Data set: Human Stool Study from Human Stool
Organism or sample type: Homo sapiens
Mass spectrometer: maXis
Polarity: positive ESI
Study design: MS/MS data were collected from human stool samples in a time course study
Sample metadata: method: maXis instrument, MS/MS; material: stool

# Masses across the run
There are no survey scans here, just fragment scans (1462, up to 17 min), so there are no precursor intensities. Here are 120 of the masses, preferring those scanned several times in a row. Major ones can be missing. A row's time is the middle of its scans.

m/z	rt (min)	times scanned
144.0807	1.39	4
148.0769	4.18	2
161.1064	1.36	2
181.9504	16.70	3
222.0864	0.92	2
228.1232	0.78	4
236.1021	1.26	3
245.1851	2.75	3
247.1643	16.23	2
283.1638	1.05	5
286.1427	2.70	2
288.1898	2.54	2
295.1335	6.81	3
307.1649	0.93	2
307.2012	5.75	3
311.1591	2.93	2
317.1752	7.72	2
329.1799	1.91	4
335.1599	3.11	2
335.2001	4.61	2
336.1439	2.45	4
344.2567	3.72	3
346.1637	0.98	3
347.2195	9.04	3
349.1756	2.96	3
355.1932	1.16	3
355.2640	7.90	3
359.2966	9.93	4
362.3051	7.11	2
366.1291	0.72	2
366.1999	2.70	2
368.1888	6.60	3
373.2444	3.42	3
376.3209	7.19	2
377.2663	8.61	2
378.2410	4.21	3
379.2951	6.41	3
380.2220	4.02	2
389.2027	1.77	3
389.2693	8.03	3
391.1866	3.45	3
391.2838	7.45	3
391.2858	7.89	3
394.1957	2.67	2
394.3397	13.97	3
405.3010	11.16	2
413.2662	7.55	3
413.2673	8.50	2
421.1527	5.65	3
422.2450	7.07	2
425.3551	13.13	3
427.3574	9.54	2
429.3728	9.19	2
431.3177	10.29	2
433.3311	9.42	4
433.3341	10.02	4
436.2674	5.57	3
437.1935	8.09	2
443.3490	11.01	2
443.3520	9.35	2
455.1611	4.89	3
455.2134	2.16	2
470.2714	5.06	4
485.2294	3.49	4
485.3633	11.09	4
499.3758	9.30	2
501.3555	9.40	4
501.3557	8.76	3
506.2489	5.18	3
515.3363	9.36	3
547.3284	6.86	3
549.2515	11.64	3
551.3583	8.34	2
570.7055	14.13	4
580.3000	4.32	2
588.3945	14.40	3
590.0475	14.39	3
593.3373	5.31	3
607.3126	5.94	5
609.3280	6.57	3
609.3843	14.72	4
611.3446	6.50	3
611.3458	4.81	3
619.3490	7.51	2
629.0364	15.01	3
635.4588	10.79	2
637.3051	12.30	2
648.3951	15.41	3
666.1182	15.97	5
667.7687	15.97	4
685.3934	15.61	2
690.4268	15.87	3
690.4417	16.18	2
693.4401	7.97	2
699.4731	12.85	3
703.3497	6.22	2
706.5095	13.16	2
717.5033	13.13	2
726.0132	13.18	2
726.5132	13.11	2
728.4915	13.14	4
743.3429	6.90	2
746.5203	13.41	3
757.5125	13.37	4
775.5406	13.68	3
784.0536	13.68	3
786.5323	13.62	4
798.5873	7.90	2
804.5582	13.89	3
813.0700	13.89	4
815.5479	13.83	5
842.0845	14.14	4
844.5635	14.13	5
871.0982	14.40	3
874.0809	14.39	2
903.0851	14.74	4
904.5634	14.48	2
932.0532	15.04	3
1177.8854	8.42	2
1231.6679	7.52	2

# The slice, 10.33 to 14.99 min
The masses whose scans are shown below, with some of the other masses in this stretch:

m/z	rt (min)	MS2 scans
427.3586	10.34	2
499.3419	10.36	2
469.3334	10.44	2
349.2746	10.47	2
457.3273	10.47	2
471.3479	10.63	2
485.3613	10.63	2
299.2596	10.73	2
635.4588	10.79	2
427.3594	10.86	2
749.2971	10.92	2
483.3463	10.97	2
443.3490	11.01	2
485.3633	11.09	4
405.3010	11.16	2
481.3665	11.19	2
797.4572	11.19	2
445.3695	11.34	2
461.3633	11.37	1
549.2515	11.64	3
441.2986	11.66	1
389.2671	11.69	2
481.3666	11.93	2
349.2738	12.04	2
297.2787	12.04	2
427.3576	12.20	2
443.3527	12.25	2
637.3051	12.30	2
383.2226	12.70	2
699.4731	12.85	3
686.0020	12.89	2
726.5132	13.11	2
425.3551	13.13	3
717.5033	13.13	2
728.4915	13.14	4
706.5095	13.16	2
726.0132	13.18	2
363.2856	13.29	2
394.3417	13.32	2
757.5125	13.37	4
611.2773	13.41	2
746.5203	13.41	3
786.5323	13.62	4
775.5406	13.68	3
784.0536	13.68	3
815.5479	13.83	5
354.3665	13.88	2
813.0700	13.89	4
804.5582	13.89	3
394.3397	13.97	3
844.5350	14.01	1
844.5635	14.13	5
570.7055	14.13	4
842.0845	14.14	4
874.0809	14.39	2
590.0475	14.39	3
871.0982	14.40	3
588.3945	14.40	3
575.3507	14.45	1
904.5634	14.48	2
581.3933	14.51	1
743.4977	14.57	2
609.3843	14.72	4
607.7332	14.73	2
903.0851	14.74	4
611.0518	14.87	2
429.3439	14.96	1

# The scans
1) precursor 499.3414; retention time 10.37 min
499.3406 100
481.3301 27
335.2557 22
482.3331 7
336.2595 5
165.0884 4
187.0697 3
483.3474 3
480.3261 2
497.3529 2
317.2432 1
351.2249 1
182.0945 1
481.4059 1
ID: Ion C29H48NaO5+, likely [M+Na]+ of C29H48O5; structure open. (p = 0.95). Class: Prenol lipids.
Fragment ions:
- 165.0884 C8H14NaO2+
- 317.2432 C19H34NaO2+
- 481.3301 C29H46NaO4+ loss of H2O
- 499.3406 C29H48NaO5+ (precursor)
Ranked candidates for C29H48O5 [M+Na]+:
- CC1=C(C)C(=O)C(CCC(C)(O)CCCC(C)CCCC(C)CCCC(C)C(=O)O)=C(C)C1=O, p=0.20
- Cc1c(C)c2c(c(C)c1O)CCC(C)(CCCC(C)CCCC(C)(O)CCCC(C)C(=O)O)O2 (in silico), p=0.14
- not listed, p=0.66

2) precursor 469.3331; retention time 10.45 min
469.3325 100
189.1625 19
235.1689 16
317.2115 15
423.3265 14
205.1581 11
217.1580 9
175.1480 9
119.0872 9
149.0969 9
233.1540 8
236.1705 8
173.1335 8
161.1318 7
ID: The ion is C30H45O4+. (p = 1.00).
Fragment ions:
- 149.0969 C10H13O+
- 161.1318 C12H17+
- 173.1335 C13H17+
- 175.1480 C13H19+
- 189.1625 C14H21+
- 205.1581 C14H21O+
- 217.1580 C15H21O+
- 233.1540 C15H21O2+
- 235.1689 C15H23O2+
- 317.2115 C20H29O3+
- 423.3265 C29H43O2+ loss of CH2O2
- 469.3325 C30H45O4+ (precursor)

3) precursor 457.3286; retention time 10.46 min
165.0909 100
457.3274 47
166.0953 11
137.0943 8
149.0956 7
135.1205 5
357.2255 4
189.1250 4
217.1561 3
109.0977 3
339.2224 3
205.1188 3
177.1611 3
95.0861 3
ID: Ion formula probably C29H45O4+. This scan alone may not settle the call. (p = 0.76).
Fragment ions:
- 149.0956 C10H13O+
- 165.0909 C10H13O2+
- 457.3274 C29H45O4+ (precursor)

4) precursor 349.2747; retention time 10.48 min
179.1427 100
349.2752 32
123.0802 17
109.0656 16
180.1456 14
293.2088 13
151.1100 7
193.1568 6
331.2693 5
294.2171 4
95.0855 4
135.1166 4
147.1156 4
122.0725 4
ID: Tentatively 12,15-Epoxy-13,14-dimethyleicosa-10,12,14-trienoic acid, CCCCCc1oc(C=CCCCCCCCCC(=O)O)c(C)c1C or a related isomer (C22H36O3, [M+H]+). (p = 0.51).
Fragment ions:
- 109.0656 C7H9O+
- 123.0802 C8H11O+
- 179.1427 C12H19O+
- 293.2088 C18H29O3+ loss of C4H8
- 349.2752 C22H37O3+ (precursor)
Ranked candidates for C22H36O3 [M+H]+:
- 12,15-Epoxy-13,14-dimethyleicosa-10,12,14-trienoic acid, CCCCCc1oc(C=CCCCCCCCCC(=O)O)c(C)c1C, p=0.34
- 10-(4-octylfuran-3-yl)dec-8-enoic acid, CCCCCCCCc1cocc1CC=CCCCCCCC(=O)O, p=0.04
- not listed, p=0.62

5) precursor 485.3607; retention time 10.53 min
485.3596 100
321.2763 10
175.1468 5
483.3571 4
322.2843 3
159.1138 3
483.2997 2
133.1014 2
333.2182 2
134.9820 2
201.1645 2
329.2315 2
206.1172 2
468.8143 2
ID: By mass alone: 133.1014 C10H13+. No confident formula. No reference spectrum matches.

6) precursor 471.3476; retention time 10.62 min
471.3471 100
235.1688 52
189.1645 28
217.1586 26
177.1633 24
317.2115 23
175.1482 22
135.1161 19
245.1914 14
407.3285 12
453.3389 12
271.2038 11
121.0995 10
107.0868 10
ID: C30H46O4, [M+H]+: enoxolone or an isomer (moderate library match). C12(C)CCC3(C)CCC(C)(C(=O)O)CC3C1=CC(=O)C1C3(C)CCC(O)C(C)(C)C3CCC12C Could also be CC1(C(=O)O)CCC2(C)CCC3(C)C(=C2C1)CC(=O)C1C2(C)CCC(O)C(C)(C)C2CCC13C. (Prenol lipids).
Fragment ions:
- 135.1161 C10H15+
- 175.1482 C13H19+
- 177.1633 C13H21+
- 189.1645 C14H21+
- 217.1586 C15H21O+
- 235.1688 C15H23O2+
- 245.1914 C17H25O+
- 271.2038 C19H27O+
- 317.2115 C20H29O3+
- 471.3471 C30H47O4+ (precursor)

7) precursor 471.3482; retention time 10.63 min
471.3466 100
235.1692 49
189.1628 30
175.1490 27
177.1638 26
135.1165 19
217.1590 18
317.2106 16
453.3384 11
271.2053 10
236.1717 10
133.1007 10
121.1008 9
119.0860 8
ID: [M+H]+ of C30H46O4; best candidate, uncertain: enoxolone, CC1(C(=O)O)CCC2(C)CCC3(C)C(=CC(=O)C4C5(C)CCC(O)C(C)(C)C5CCC43C)C2C1. (p = 0.60).
Fragment ions:
- 119.0860 C9H11+
- 121.1008 C9H13+
- 133.1007 C10H13+
- 135.1165 C10H15+
- 175.1490 C13H19+
- 177.1638 C13H21+
- 189.1628 C14H21+
- 217.1590 C15H21O+
- 235.1692 C15H23O2+
- 271.2053 C19H27O+
- 317.2106 C20H29O3+
- 453.3384 C30H45O3+ loss of H2O
- 471.3466 C30H47O4+ (precursor)
Ranked candidates for C30H46O4 [M+H]+:
- enoxolone, CC1(C(=O)O)CCC2(C)CCC3(C)C(=CC(=O)C4C5(C)CCC(O)C(C)(C)C5CCC43C)C2C1, p=0.60
- CC1(C(=O)O)CCC2(C)CCC3(C)C(C(=O)C=C4C5(C)CCC(O)C(C)(C)C5CCC43C)C2C1, p=0.08
- Obtusilin, CC1CCC2(C(=O)O)CCC3(C)C(=CC(=O)C4C5(C)CCC(O)C(C)(C)C5CCC43C)C2C1C, p=0.04
- not listed, p=0.28

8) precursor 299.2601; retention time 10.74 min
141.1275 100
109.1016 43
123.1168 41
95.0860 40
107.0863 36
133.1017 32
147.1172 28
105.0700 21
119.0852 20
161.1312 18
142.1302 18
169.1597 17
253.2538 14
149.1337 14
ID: Ion formula probably C18H35O3+. (p = 0.90). Class: Fatty Acyls.
Fragment ions:
- 95.0860 C7H11+
- 105.0700 C8H9+
- 107.0863 C8H11+
- 109.1016 C8H13+
- 119.0852 C9H11+
- 123.1168 C9H15+
- 133.1017 C10H13+
- 141.1275 C9H17O+
- 147.1172 C11H15+
- 161.1312 C12H17+
- 169.1597 C11H21O+
- 253.2538 C17H33O+ loss of CH2O2

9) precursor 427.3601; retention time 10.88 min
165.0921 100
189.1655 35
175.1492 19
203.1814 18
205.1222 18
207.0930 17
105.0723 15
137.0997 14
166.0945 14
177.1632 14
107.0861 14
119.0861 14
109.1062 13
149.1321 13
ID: Ion formula probably C29H47O2+. This scan alone may not settle the call.

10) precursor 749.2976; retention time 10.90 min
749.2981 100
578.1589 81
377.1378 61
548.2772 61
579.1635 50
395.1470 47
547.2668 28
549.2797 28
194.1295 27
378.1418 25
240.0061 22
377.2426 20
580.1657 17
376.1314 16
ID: Tentatively CC(=CCOc1c2c(cc3occc13)OC1(C=C2)OC(CCC(C)=CCOc2c3ccoc3cc3oc(=O)ccc23)C(C)(C)O1)CCC(O)C(C)(C)O or a related isomer (C42H46O11, [M+Na]+). (p = 0.51). Class: Coumarins and derivatives.
Fragment ions:
- 194.1295 C12H18O2+•
- 377.2426 C24H34NaO2+
- 578.1589 C32H27NaO9+•
- 749.2981 C42H46NaO11+ (precursor)
Ranked candidates for C42H46O11 [M+Na]+:
- CC(=CCOc1c2c(cc3occc13)OC1(C=C2)OC(CCC(C)=CCOc2c3ccoc3cc3oc(=O)ccc23)C(C)(C)O1)CCC(O)C(C)(C)O, p=0.37
- Paradisin A, CC(=CCOc1c2ccoc2cc2oc(=O)ccc12)CCC(OC(C)(C)C(O)CCC(C)=CCOc1c2ccoc2cc2oc(=O)ccc12)C(C)(C)O, p=0.19
- CC(=CCOc1c2c(cc3ccoc13)OC1(C=C2)OC(CCC(C)=CCOc2c3ccoc3cc3oc(=O)ccc23)C(C)(C)O1)CCC(O)C(C)(C)O, p=0.04
- not listed, p=0.40

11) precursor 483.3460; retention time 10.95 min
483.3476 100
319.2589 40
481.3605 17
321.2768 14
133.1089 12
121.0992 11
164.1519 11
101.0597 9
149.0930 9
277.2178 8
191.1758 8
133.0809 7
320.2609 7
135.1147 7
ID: No confident formula. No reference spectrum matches.

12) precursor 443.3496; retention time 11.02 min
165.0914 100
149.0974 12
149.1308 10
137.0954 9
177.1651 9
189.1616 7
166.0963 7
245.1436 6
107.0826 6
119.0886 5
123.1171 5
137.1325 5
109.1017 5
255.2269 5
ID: Ion formula probably C29H47O3+. This scan alone may not settle the call. (p = 0.70).
Fragment ions:
- 109.1017 C8H13+
- 123.1171 C9H15+
- 137.0954 C9H13O+
- 137.1325 C10H17+
- 165.0914 C10H13O2+

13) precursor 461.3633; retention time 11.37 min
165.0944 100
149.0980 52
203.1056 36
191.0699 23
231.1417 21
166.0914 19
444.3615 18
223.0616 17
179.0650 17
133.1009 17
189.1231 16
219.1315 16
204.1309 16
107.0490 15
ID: Ion formula probably C29H49O4+. Much of the strong signal is not assigned to this ion.

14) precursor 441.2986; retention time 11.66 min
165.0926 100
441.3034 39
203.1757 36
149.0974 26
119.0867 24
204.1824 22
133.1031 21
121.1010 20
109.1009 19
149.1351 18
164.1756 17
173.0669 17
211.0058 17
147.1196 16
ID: Ion formula probably C26H42NaO4+. Much of the strong signal is not assigned to this ion.

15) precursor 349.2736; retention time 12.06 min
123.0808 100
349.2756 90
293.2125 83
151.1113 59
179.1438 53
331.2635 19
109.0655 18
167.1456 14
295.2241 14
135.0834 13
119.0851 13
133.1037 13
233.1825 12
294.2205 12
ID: The ion is C22H37O3+. (p = 0.98).
Fragment ions:
- 109.0655 C7H9O+
- 119.0851 C9H11+
- 123.0808 C8H11O+
- 151.1113 C10H15O+
- 179.1438 C12H19O+
- 293.2125 C18H29O3+ loss of C4H8
- 294.2205 C18H30O3+•
- 331.2635 C22H35O2+ loss of H2O
- 349.2756 C22H37O3+ (precursor)

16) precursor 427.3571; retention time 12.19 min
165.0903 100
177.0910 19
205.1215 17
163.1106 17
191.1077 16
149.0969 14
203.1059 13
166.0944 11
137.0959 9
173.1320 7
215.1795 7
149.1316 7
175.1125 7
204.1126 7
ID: The ion is C29H47O2+. (p = 0.94). Class: Prenol lipids.
Fragment ions:
- 137.0959 C9H13O+
- 149.0969 C10H13O+
- 149.1316 C11H17+
- 163.1106 C11H15O+
- 165.0903 C10H13O2+
- 173.1320 C13H17+
- 175.1125 C12H15O+
- 177.0910 C11H13O2+
- 191.1077 C12H15O2+
- 203.1059 C13H15O2+
- 205.1215 C13H17O2+
- 215.1795 C16H23+
Ranked candidates for C29H46O2 [M+H]+:
- CC(C)=CCCC(C)=CCCC(C)CCCC1(C)CCc2c(C)c(O)c(C)c(C)c2O1, p=0.41
- not listed, p=0.59

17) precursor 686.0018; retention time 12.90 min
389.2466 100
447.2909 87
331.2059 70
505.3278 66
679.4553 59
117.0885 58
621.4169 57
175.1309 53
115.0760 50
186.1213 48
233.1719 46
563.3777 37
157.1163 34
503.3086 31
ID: By mass alone: 115.0760 C6H11O2+. No confident formula. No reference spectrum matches.

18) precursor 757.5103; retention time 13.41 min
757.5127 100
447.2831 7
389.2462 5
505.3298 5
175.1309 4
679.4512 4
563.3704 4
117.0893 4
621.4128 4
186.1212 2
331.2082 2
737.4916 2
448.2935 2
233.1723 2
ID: No confident formula. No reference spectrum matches.

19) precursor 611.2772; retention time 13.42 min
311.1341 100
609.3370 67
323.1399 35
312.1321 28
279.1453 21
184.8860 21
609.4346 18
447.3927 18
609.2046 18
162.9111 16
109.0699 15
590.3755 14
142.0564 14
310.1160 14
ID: No confident formula. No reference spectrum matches.

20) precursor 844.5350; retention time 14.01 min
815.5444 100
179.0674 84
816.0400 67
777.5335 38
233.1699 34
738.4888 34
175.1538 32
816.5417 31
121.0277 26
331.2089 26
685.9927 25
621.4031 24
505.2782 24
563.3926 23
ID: Losses from the precursor: CO to 816.5417. No confident formula. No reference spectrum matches.

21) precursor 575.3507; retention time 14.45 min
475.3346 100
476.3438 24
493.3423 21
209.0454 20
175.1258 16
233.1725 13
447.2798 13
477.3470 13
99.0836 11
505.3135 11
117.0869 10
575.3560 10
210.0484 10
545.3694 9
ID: No confident formula. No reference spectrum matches.

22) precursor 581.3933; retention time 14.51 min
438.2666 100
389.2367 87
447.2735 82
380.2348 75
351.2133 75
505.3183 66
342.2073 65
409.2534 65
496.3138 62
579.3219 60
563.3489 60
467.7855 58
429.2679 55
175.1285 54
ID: No confident formula. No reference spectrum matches.

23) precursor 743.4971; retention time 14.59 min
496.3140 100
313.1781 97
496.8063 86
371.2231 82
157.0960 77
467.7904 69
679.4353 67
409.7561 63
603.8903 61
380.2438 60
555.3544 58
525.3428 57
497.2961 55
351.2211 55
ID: Ion formula probably C39H72N2O9P+.

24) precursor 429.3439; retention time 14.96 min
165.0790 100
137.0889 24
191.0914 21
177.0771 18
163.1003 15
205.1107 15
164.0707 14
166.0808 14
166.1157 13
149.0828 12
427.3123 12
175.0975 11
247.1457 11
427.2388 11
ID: No confident formula. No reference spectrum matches.

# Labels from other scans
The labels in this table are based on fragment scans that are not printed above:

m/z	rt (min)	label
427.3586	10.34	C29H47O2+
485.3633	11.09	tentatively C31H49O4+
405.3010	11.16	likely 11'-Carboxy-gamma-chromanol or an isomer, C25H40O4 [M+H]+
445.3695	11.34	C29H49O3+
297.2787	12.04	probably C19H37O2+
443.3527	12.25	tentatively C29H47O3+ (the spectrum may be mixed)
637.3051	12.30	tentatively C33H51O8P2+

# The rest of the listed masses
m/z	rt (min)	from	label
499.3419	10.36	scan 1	probably C29H48O5 [M+Na]+
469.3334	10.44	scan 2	C30H45O4+
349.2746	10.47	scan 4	tentatively 12,15-Epoxy-13,14-dimethyleicosa-10,12,14-trienoic acid or an isomer, C22H36O3 [M+H]+
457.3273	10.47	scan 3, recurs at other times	tentatively C29H45O4+ (perhaps background, or a peak's tail)
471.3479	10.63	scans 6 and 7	tentatively enoxolone or an isomer, C30H46O4 [M+H]+
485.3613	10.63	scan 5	unknown
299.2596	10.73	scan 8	tentatively C18H35O3+
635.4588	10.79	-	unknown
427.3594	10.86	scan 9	tentatively C29H47O2+
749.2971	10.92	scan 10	tentatively CC(=CCOc1c2c(cc3occc13)OC1(C=C2)OC(CCC(C)=CCOc2c3ccoc3cc3oc(=O)ccc23)C(C)(C)O1)CCC(O)C(C)(C)O or an isomer, C42H46O11 [M+Na]+
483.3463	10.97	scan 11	unknown
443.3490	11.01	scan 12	tentatively C29H47O3+
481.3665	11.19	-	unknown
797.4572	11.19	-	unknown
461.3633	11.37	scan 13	tentatively C29H49O4+ (the spectrum may be mixed)
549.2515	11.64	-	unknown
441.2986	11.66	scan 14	tentatively C26H42NaO4+ (the spectrum may be mixed)
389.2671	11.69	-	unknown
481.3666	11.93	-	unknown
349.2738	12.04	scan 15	C22H37O3+
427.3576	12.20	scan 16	C29H47O2+
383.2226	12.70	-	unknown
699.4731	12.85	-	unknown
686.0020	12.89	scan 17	unknown
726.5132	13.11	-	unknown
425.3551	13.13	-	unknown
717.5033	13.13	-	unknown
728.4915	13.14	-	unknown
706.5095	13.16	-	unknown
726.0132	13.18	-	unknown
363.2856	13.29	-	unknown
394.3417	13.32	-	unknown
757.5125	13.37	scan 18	unknown
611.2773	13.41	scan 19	unknown
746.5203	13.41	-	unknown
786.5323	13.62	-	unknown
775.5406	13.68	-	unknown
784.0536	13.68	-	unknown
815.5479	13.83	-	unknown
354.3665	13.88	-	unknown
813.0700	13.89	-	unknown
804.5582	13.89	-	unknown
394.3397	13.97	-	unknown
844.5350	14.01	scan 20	unknown
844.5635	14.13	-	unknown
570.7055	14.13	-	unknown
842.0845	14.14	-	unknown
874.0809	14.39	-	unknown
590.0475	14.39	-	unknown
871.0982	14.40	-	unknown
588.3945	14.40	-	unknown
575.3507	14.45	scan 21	unknown
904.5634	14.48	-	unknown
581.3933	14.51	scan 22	unknown
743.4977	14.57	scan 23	tentatively C39H72N2O9P+
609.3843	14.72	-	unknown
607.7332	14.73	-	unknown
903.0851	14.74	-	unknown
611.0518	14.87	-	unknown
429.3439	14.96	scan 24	unknown